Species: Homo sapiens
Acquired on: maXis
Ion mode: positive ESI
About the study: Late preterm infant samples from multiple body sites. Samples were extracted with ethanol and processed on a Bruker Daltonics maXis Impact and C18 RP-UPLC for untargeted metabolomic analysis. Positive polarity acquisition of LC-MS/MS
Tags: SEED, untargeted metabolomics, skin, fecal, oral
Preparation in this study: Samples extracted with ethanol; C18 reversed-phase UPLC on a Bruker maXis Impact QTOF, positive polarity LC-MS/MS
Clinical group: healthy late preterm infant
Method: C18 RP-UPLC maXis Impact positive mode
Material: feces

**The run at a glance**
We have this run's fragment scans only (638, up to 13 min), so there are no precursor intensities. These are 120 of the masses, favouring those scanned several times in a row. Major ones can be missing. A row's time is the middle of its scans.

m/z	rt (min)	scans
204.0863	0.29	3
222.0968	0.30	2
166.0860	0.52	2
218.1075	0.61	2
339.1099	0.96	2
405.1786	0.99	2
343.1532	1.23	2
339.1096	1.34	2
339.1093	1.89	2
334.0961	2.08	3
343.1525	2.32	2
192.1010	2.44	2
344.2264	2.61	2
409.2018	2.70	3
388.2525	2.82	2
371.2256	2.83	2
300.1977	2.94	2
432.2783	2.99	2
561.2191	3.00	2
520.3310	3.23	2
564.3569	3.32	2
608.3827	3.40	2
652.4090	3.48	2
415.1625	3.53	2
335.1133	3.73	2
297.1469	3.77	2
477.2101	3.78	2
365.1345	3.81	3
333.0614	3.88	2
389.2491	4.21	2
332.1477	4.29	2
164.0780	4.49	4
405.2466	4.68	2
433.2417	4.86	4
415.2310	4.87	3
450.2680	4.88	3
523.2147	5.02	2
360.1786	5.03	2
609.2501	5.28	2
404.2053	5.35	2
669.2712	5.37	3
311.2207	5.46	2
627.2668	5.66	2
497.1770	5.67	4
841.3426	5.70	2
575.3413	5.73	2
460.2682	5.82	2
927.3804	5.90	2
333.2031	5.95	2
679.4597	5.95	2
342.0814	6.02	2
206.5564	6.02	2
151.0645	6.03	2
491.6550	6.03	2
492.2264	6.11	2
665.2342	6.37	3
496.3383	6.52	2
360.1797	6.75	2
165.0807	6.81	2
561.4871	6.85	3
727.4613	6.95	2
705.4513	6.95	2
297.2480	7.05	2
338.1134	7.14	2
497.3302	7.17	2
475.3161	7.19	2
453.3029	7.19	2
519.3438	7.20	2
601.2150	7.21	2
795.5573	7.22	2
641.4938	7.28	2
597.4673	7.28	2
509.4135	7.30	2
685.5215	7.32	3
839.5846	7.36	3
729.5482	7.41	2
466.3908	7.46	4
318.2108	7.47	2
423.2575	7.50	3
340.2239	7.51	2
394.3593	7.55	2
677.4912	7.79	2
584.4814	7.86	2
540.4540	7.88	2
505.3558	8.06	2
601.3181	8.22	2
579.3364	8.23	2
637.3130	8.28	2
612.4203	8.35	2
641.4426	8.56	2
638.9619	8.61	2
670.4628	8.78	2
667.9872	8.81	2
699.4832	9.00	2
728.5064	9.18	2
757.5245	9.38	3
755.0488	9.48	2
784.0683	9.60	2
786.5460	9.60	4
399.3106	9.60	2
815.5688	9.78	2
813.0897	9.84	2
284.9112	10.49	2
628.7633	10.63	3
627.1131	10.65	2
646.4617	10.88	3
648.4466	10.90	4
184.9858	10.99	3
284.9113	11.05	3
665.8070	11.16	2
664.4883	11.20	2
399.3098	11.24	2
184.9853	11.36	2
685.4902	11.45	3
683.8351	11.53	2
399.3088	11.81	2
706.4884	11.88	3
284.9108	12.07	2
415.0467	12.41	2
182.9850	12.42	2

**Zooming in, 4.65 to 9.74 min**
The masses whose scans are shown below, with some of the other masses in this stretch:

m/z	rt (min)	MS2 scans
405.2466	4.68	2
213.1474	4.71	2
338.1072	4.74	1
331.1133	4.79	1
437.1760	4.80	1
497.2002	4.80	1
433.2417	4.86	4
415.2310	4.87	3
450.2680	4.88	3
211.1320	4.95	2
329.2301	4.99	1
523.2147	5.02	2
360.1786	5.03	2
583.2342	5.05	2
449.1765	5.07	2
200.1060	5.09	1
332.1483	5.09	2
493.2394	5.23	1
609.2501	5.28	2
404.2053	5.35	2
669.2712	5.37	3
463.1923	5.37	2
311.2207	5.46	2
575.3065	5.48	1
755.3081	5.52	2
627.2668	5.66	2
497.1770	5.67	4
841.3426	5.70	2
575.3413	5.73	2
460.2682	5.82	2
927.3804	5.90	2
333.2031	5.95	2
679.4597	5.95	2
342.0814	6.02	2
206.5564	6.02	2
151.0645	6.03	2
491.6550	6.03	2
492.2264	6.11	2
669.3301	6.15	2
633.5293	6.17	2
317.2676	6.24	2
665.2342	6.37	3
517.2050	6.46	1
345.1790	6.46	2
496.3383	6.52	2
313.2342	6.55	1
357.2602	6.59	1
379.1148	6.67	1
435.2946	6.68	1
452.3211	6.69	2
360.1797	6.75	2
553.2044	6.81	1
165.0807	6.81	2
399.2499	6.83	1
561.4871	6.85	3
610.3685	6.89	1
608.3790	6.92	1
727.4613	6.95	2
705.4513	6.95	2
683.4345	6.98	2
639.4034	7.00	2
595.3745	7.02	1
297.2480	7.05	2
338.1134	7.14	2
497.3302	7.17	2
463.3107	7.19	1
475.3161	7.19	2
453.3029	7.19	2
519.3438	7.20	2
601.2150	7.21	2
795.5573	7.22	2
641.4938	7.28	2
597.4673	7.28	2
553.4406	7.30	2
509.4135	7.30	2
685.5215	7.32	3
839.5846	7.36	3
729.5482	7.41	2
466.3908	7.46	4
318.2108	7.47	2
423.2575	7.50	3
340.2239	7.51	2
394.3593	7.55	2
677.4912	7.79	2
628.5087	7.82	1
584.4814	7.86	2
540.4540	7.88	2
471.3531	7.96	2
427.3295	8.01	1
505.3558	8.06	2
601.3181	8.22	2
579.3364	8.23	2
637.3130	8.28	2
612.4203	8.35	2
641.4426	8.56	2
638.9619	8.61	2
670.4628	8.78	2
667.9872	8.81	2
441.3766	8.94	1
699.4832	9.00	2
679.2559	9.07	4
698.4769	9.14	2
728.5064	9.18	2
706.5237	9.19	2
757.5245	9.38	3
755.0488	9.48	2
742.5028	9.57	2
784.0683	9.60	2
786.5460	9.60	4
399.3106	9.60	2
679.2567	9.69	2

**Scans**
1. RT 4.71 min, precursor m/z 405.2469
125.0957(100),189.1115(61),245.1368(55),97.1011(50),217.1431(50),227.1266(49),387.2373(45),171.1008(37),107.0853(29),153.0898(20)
Best ion formula, uncertain: C20H37O8+.
Peak assignments: 97.1011 = C7H13+; 107.0853 = C8H11+; 125.0957 = C8H13O+; 153.0898 = C9H13O2+; 171.1008 = C9H15O3+; 189.1115 = C9H17O4+; 217.1431 = C11H21O4+; 227.1266 = C12H19O4+; 245.1368 = C12H21O5+; 387.2373 = C20H35O7+ (loss of H2O)

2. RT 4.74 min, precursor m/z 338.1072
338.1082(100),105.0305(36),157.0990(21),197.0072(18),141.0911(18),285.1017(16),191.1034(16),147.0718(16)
[M+Na]+ of C18H18O5; best candidate, uncertain: Diethylene glycol dibenzoate, O=C(OCCOCCOC(=O)c1ccccc1)c1ccccc1. The selected precursor is its M+1 isotope peak. (p = 0.62)

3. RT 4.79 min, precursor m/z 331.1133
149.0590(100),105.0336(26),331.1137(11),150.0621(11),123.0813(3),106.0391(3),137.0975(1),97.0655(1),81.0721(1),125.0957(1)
Likely formula C16H20O6 ([M+Na]+, ion C16H20NaO6+). (p = 0.84).
Peak assignments: 105.0336 = C7H5O+; 149.0590 = C9H9O2+; 331.1137 = C16H20NaO6+ precursor
Possible structures for C16H20O6 [M+Na]+ (probability): 2-[2-(2-prop-2-enoyloxyethoxy)ethoxy]ethyl benzoate, C=CC(=O)OCCOCCOCCOC(=O)c1ccccc1 9%; CCOC(=O)CC1(C2(c3ccccc3)OCCO2)OCCO1 8%; something else 83%

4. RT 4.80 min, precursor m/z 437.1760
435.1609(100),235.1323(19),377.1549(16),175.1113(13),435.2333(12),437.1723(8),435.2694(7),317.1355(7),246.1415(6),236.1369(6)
Likely formula C20H30O9 ([M+Na]+, ion C20H30NaO9+).

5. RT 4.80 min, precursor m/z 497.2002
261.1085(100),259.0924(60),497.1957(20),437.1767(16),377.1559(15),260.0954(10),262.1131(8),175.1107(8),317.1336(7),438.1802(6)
Best ion formula, uncertain: C22H34NaO11+. This scan alone may not settle the call. (p = 0.70).
Peak assignments: 175.1107 = C12H15O+; 259.0924 = C13H16NaO4+; 261.1085 = C13H18NaO4+; 317.1336 = C16H22NaO5+; 377.1559 = C18H26NaO7+; 437.1767 = C20H30NaO9+ (loss of C2H4O2); 497.1957 = C22H34NaO11+ precursor

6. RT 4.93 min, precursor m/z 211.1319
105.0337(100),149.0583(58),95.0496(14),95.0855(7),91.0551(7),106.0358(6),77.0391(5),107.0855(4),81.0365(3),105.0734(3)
Likely formula C12H18O3 ([M+H]+, ion C12H19O3+). This scan alone may not settle the call. (p = 0.90).
Peak assignments: 77.0391 = C6H5+; 95.0496 = C6H7O+; 95.0855 = C7H11+; 105.0337 = C7H5O+; 107.0855 = C8H11+

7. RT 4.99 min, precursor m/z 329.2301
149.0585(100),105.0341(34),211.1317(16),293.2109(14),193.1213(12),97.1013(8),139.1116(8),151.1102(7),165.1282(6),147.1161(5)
A weak lead: FA 18:2;O3, C18H32O5, [M+H]+. (p = 0.58).
Peak assignments: 97.1013 = C7H13+; 105.0341 = C7H5O+; 139.1116 = C9H15O+; 147.1161 = C11H15+; 149.0585 = C9H9O2+; 211.1317 = C12H19O3+; 293.2109 = C18H29O3+ (loss of 2 H2O)

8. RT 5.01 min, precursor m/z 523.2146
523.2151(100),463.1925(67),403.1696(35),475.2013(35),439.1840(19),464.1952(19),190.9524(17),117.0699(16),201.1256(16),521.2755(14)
Likely formula C24H36O11 ([M+Na]+, ion C24H36NaO11+).

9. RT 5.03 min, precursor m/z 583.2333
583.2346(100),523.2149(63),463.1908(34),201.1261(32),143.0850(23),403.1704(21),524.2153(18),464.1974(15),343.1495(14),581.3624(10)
Best ion formula, uncertain: C26H40NaO13+. (p = 0.58).
Peak assignments: 143.0850 = C11H11+; 201.1261 = C14H17O+; 343.1495 = C18H24NaO5+; 403.1704 = C20H28NaO7+; 463.1908 = C22H32NaO9+; 583.2346 = C26H40NaO13+ precursor

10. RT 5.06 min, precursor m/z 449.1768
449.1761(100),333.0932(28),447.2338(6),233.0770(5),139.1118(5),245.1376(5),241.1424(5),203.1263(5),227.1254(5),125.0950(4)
Best ion formula, uncertain: C21H30NaO9+. This scan alone may not settle the call. (p = 0.87).
Peak assignments: 125.0950 = C8H13O+; 139.1118 = C9H15O+; 203.1263 = C10H19O4+; 227.1254 = C10H20NaO4+; 233.0770 = C11H14NaO4+; 241.1424 = C13H21O4+; 245.1376 = C12H21O5+; 333.0932 = C15H18NaO7+; 449.1761 = C21H30NaO9+ precursor

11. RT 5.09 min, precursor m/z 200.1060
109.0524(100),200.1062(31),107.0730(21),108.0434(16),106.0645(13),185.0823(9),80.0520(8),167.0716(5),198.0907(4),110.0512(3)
[M+H]+ of C13H13NO; a weak lead is 3-(4-methylanilino)phenol, Cc1ccc(Nc2cccc(O)c2)cc1 or something close to it. (p = 0.51). Likely class: Benzene and substituted derivatives.
Peak assignments: 106.0645 = C7H8N+ (loss of C6H6O); 107.0730 = C7H9N+•; 108.0434 = C6H6NO+ (loss of C7H8); 109.0524 = C6H7NO+•; 200.1062 = C13H14NO+ precursor

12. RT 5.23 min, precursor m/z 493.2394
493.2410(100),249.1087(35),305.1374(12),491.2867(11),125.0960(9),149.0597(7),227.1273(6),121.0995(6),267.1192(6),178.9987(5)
Likely formula C24H38O9 ([M+Na]+, ion C24H38NaO9+). This scan alone may not settle the call. (p = 0.80).
Peak assignments: 125.0960 = C8H13O+; 149.0597 = C9H9O2+; 227.1273 = C12H19O4+; 249.1087 = C12H18NaO4+; 267.1192 = C12H20NaO5+; 305.1374 = C17H21O5+; 493.2410 = C24H38NaO9+ precursor

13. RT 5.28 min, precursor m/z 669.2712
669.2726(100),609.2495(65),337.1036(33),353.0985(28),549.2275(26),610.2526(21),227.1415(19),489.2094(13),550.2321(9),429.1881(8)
Best ion formula, uncertain: C30H46NaO15+. (p = 0.69).
Peak assignments: 227.1415 = C16H19O+; 429.1881 = C22H30NaO7+; 489.2094 = C24H34NaO9+; 549.2275 = C26H38NaO11+; 609.2495 = C28H42NaO13+ (loss of C2H4O2)

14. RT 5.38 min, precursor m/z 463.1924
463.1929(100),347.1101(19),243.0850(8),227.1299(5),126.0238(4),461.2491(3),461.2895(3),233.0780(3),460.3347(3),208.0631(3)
Best ion formula, uncertain: C22H32NaO9+. This scan alone may not settle the call. (p = 0.79).
Peak assignments: 233.0780 = C11H14NaO4+; 243.0850 = C11H15O6+; 347.1101 = C16H20NaO7+; 463.1929 = C22H32NaO9+ precursor

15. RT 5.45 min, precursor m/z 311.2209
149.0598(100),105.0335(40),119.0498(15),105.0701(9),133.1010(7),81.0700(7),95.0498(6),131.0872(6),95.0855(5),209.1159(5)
Ion formula C18H31O4+; adduct and structure open. This scan alone may not settle the call. (p = 0.97).
Peak assignments: 81.0700 = C6H9+; 95.0498 = C6H7O+; 95.0855 = C7H11+; 105.0335 = C7H5O+; 105.0701 = C8H9+; 119.0498 = C8H7O+; 133.1010 = C10H13+; 149.0598 = C9H9O2+; 209.1159 = C12H17O3+

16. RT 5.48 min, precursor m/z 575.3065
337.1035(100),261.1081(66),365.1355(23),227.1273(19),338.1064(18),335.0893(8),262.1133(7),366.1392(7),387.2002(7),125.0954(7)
Best ion formula, uncertain: C28H47O12+. This scan alone may not settle the call. Some main peaks are unassigned, so the spectrum may be mixed.

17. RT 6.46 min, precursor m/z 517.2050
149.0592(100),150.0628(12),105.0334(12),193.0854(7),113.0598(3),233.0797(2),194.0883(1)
Best ion formula, uncertain: C27H33O10+. (p = 0.90). Likely class: Benzene and substituted derivatives.
Peak assignments: 105.0334 = C7H5O+; 149.0592 = C9H9O2+; 193.0854 = C11H13O3+

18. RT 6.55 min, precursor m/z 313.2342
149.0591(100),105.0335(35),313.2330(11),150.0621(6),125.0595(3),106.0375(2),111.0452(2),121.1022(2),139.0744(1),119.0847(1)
Formula candidates: C16H34NaO4+, score 0.10.

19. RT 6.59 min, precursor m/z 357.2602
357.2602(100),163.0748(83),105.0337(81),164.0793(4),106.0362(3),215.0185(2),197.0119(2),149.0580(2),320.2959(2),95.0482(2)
Not annotated.

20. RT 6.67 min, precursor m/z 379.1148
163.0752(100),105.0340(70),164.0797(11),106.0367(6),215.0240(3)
Likely formula C20H20O6 ([M+Na]+, ion C20H20NaO6+). (p = 0.74). Likely class: Benzene and substituted derivatives. This scan alone may not settle the call.
Peak assignments: 105.0340 = C7H5O+; 163.0752 = C10H11O2+

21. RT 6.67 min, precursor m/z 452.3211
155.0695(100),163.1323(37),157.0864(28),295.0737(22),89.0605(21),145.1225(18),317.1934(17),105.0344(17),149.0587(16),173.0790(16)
[M+NH4]+ of C22H42O8; best candidate, uncertain: Bis[2-(2-butoxyethoxy)ethyl] hexandioate, CCCCOCCOCCOC(=O)CCCCC(=O)OCCOCCOCCCC. (p = 0.66).
Peak assignments: 89.0605 = C4H9O2+; 145.1225 = C8H17O2+; 149.0587 = C9H9O2+; 155.0695 = C8H11O3+; 157.0864 = C8H13O3+; 163.1323 = C8H19O3+
Possible structures for C22H42O8 [M+NH4]+ (probability): Bis[2-(2-butoxyethoxy)ethyl] hexandioate, CCCCOCCOCCOC(=O)CCCCC(=O)OCCOCCOCCCC 66%; bis[2-[2-(2-methylpropoxy)ethoxy]ethyl] hexanedioate, CC(C)COCCOCCOC(=O)CCCCC(=O)OCCOCCOCC(C)C 5%; something else 29%

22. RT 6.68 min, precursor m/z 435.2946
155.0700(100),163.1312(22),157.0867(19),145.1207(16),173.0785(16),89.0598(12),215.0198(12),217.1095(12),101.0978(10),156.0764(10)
Elutes with scan 21, and the two masses fit one molecule, C22H42O8, as [M+NH4]+ there and [M+H]+ here. [M+H]+ of C22H42O8; a weak lead is Bis[2-(2-butoxyethoxy)ethyl] hexandioate, CCCCOCCOCCOC(=O)CCCCC(=O)OCCOCCOCCCC or something close to it. This ion alone may not settle the call. (p = 0.52).
Peak assignments: 89.0598 = C4H9O2+; 155.0700 = C8H11O3+

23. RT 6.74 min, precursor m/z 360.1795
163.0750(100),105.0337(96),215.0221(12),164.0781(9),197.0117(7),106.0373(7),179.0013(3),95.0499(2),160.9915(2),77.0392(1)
[M+NH4]+ of C20H22O5; best candidate, uncertain: Di(propylene glycol) dibenzoate, CC(COCC(C)OC(=O)c1ccccc1)OC(=O)c1ccccc1. (p = 0.62). Likely class: Benzene and substituted derivatives.
Peak assignments: 105.0337 = C7H5O+; 163.0750 = C10H11O2+
Possible structures for C20H22O5 [M+NH4]+ (probability): Di(propylene glycol) dibenzoate, CC(COCC(C)OC(=O)c1ccccc1)OC(=O)c1ccccc1 62%; 2-(2-benzoyloxypropoxy)propyl benzoate, CC(COC(=O)c1ccccc1)OCC(C)OC(=O)c1ccccc1 14%; 2-(1-benzoyloxypropan-2-yloxy)propyl benzoate, CC(COC(=O)c1ccccc1)OC(C)COC(=O)c1ccccc1 6%; 3-(3-benzoyloxypropoxy)propyl benzoate, O=C(OCCCOCCCOC(=O)c1ccccc1)c1ccccc1 4%; something else 14%

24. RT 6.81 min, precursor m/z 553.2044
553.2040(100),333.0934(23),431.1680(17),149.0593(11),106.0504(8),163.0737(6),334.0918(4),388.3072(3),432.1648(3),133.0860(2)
Best ion formula, uncertain: C28H34NaO10+. This scan alone may not settle the call. (p = 0.73).
Peak assignments: 133.0860 = C6H13O3+; 149.0593 = C9H9O2+; 333.0934 = C15H18NaO7+; 553.2040 = C28H34NaO10+ precursor
Possible structures for C28H34O10 [M+Na]+ (probability): bis[2-(2-benzoyloxyethoxy)ethyl] hexanedioate, O=C(CCCCC(=O)OCCOCCOC(=O)c1ccccc1)OCCOCCOC(=O)c1ccccc1 26%; something else 74%

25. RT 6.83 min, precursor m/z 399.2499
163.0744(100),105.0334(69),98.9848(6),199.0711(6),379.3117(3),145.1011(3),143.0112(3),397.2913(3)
[M+H]+ of C18H39O7P; best candidate, uncertain: Tri(butoxyethyl)phosphate, CCCCOCCOP(=O)(OCCOCCCC)OCCOCCCC. (p = 0.70). Likely class: Organic phosphoric acids and derivatives. This scan alone may not settle the call.
Peak assignments: 98.9848 = H4O4P+; 105.0334 = C7H5O+; 163.0744 = C10H11O2+
Possible structures for C18H39O7P [M+H]+ (probability): Tri(butoxyethyl)phosphate, CCCCOCCOP(=O)(OCCOCCCC)OCCOCCCC 75%; tris[1-(2-methylpropoxy)ethyl] phosphate, CC(C)COC(C)OP(=O)(OC(C)OCC(C)C)OC(C)OCC(C)C 3%; tris[2-(2-methylpropoxy)ethyl] phosphate, CC(C)COCCOP(=O)(OCCOCC(C)C)OCCOCC(C)C 3%; something else 19%

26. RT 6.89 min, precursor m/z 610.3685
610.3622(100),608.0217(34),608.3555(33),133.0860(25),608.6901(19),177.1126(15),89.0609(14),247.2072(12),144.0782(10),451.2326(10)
Small ions: 133.0860 C6H13O3+. Often a marker: 133.0860 (polyethylene glycol unit); isomers are possible.

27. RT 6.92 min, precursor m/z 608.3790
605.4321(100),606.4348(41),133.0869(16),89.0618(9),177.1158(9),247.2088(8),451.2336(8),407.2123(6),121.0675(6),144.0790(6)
Best ion formula, uncertain: C26H58NO14+. This scan alone may not settle the call. Some main peaks are unassigned, so the spectrum may be mixed.

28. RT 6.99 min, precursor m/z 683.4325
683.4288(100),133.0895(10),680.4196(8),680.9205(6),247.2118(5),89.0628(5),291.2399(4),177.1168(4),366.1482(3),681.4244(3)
Best ion formula, uncertain: C35H64NaO11+. This scan alone may not settle the call.

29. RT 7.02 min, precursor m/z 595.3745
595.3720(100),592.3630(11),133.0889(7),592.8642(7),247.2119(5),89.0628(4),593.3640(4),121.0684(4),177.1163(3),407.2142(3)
Unassigned.

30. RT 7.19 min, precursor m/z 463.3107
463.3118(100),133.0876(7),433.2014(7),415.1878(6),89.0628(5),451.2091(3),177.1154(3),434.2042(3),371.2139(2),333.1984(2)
Best ion formula, uncertain: C24H44N2NaO5+. This ion alone may not settle the call.

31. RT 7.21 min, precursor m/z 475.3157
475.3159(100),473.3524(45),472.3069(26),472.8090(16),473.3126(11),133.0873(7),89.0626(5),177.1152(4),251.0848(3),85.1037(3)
Best ion formula, uncertain: C27H43N2O5+. This spectrum alone may not be enough to confirm it.

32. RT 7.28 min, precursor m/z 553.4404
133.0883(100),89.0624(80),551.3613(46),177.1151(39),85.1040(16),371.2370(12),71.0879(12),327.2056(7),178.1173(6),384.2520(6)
Best ion formula, uncertain: C28H61N2O8+. This ion alone may not settle the call.

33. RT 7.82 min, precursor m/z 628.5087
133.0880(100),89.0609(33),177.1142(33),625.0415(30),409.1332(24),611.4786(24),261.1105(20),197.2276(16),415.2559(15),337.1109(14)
No annotation.

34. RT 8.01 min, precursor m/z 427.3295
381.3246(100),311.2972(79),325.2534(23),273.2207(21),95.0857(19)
Best ion formula, uncertain: C27H43N2O2+. (p = 0.68).
Peak assignments: 95.0857 = C7H11+; 273.2207 = C19H29O+; 325.2534 = C23H33O+; 381.3246 = C26H41N2+ (loss of CH2O2)

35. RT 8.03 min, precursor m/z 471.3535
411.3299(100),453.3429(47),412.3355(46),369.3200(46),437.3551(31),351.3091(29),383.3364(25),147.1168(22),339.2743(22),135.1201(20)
Mass differences fit H2O to 453.3429. Small ions: 147.1168 C11H15+.

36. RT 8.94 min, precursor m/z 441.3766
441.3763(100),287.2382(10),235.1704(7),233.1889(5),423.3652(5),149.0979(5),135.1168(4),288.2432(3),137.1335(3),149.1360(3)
Mass differences fit H2O to 423.3652. Small ions: 135.1168 C10H15+.

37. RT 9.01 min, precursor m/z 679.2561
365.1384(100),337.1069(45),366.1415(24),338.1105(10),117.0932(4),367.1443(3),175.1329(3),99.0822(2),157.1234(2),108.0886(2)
Formula candidates: C31H44NaO15+, score 0.16.

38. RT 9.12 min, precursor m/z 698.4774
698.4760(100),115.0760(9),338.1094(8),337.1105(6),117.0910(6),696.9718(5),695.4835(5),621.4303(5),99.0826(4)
Best ion formula, uncertain: C38H69NO8P+. This scan alone may not settle the call.

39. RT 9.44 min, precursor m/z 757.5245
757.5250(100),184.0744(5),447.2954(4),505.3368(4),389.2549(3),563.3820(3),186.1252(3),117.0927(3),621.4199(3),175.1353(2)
Best ion formula, uncertain: C42H75N2NaO6P+. This ion alone may not settle the call. (p = 0.86).
Peak assignments: 186.1252 = C11H17NNa+; 757.5250 = C42H75N2NaO6P+ precursor

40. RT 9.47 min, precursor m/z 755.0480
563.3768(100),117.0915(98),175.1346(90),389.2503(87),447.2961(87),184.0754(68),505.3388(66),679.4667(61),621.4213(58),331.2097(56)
Small ions: 117.0915 C6H13O2+.

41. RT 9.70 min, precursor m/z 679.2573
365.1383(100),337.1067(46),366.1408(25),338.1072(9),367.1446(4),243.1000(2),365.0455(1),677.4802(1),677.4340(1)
Formula candidates: C33H43O15+, score 0.86. The first would be C33H42O15 as [M+H]+. Assuming C33H43O15+: assigned ions: 365.1383 C22H21O5+, 337.1067 C20H17O5+.

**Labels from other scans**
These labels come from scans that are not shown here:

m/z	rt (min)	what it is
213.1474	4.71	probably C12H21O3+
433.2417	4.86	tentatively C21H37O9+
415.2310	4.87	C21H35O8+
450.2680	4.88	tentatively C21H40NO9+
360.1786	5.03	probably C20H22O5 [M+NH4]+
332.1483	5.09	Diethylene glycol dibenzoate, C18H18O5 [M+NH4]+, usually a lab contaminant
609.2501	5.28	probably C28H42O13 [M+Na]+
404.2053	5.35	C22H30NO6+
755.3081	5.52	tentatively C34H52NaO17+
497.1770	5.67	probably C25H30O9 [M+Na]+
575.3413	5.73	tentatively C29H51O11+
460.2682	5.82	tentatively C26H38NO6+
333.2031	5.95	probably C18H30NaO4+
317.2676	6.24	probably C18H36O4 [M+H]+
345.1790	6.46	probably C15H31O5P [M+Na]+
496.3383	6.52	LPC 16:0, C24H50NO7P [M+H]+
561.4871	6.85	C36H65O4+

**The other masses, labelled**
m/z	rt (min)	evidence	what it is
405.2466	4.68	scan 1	tentatively C20H37O8+
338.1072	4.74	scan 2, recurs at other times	perhaps an isotope peak of C18H18NaO5+ (perhaps background, or a peak's tail)
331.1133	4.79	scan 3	probably C16H20O6 [M+Na]+
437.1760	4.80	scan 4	probably C20H30O9 [M+Na]+
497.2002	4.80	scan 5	tentatively C22H34NaO11+
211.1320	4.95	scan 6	probably C12H18O3 [M+H]+
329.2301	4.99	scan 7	tentatively FA 18:2;O3, C18H32O5 [M+H]+
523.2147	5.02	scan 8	probably C24H36O11 [M+Na]+
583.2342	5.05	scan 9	tentatively C26H40NaO13+
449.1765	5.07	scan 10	tentatively C21H30NaO9+
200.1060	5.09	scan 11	tentatively 3-(4-methylanilino)phenol or an isomer, C13H13NO [M+H]+
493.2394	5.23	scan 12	probably C24H38O9 [M+Na]+
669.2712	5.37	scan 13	tentatively C30H46NaO15+
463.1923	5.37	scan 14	tentatively C22H32NaO9+
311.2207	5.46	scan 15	probably C18H31O4+
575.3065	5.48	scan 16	tentatively C28H47O12+ (the spectrum may be mixed)
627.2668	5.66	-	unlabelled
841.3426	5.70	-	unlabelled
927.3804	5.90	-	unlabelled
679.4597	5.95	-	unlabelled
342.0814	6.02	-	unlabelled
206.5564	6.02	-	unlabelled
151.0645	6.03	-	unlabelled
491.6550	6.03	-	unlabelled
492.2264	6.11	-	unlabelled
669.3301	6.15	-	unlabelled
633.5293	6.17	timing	probably [2M+H]+ of the molecule that gives 317.2676 (C18H36O4)
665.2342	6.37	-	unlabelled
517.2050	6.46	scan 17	tentatively C27H33O10+
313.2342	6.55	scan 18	unlabelled
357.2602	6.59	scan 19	unlabelled
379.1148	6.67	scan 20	probably C20H20O6 [M+Na]+
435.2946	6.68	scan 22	tentatively Bis[2-(2-butoxyethoxy)ethyl] hexandioate or an isomer, C22H42O8 [M+H]+, usually a lab contaminant
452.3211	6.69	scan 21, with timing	probably [M+NH4]+ of the molecule that gives 435.2946 (tentatively Bis[2-(2-butoxyethoxy)ethyl] hexandioate or an isomer), usually a lab contaminant
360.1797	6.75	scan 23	tentatively Di(propylene glycol) dibenzoate, C20H22O5 [M+NH4]+, usually a lab contaminant
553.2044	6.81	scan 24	tentatively C28H34NaO10+
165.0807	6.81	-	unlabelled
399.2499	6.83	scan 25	tentatively Tri(butoxyethyl)phosphate, C18H39O7P [M+H]+, usually a lab contaminant
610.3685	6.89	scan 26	unlabelled
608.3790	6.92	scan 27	tentatively C26H58NO14+ (the spectrum may be mixed)
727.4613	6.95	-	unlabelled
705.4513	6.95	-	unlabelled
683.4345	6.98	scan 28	tentatively C35H64NaO11+
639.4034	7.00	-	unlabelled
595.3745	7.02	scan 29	unlabelled
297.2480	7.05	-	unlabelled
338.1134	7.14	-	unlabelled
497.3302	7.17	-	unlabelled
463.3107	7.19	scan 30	tentatively C24H44N2NaO5+
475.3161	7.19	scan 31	tentatively C27H43N2O5+
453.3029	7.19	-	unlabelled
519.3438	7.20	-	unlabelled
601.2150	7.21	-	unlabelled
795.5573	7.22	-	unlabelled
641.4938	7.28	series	probably a PEG-type polymer or detergent, in a series with steps of C2H4O
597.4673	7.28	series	probably a PEG-type polymer or detergent, in a series with steps of C2H4O
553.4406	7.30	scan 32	tentatively C28H61N2O8+
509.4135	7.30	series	probably a PEG-type polymer or detergent, in a series with steps of C2H4O
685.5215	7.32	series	probably a PEG-type polymer or detergent, in a series with steps of C2H4O
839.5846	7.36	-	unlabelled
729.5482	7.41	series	probably a PEG-type polymer or detergent, in a series with steps of C2H4O
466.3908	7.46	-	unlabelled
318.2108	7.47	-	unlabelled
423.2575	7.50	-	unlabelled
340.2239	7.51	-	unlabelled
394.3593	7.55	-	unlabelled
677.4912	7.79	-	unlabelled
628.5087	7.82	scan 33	unlabelled
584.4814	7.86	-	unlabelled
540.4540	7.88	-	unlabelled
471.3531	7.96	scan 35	unlabelled
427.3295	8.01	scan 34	tentatively C27H43N2O2+
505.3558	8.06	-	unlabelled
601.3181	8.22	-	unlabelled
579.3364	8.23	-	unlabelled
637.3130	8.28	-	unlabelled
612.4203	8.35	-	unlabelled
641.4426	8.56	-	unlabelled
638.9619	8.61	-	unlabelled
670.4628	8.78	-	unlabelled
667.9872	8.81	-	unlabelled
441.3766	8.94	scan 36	unlabelled
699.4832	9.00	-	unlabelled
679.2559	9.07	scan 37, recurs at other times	unlabelled (perhaps background, or a peak's tail)
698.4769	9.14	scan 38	tentatively C38H69NO8P+
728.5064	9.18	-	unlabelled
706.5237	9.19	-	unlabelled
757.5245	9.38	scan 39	tentatively C42H75N2NaO6P+
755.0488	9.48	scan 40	unlabelled
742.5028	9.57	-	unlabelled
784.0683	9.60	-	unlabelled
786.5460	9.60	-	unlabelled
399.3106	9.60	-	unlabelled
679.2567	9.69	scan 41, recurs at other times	unlabelled (perhaps background, or a peak's tail)

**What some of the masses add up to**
- At 6.24 min, 2 masses probably come from one molecule, C18H36O4: 317.2676 [M+H]+ and 633.5293 [2M+H]+.
- At 6.68 min, 2 masses probably come from one molecule, tentatively Bis[2-(2-butoxyethoxy)ethyl] hexandioate or an isomer (C22H42O8), usually a lab contaminant: 435.2946 [M+H]+ and 452.3211 [M+NH4]+.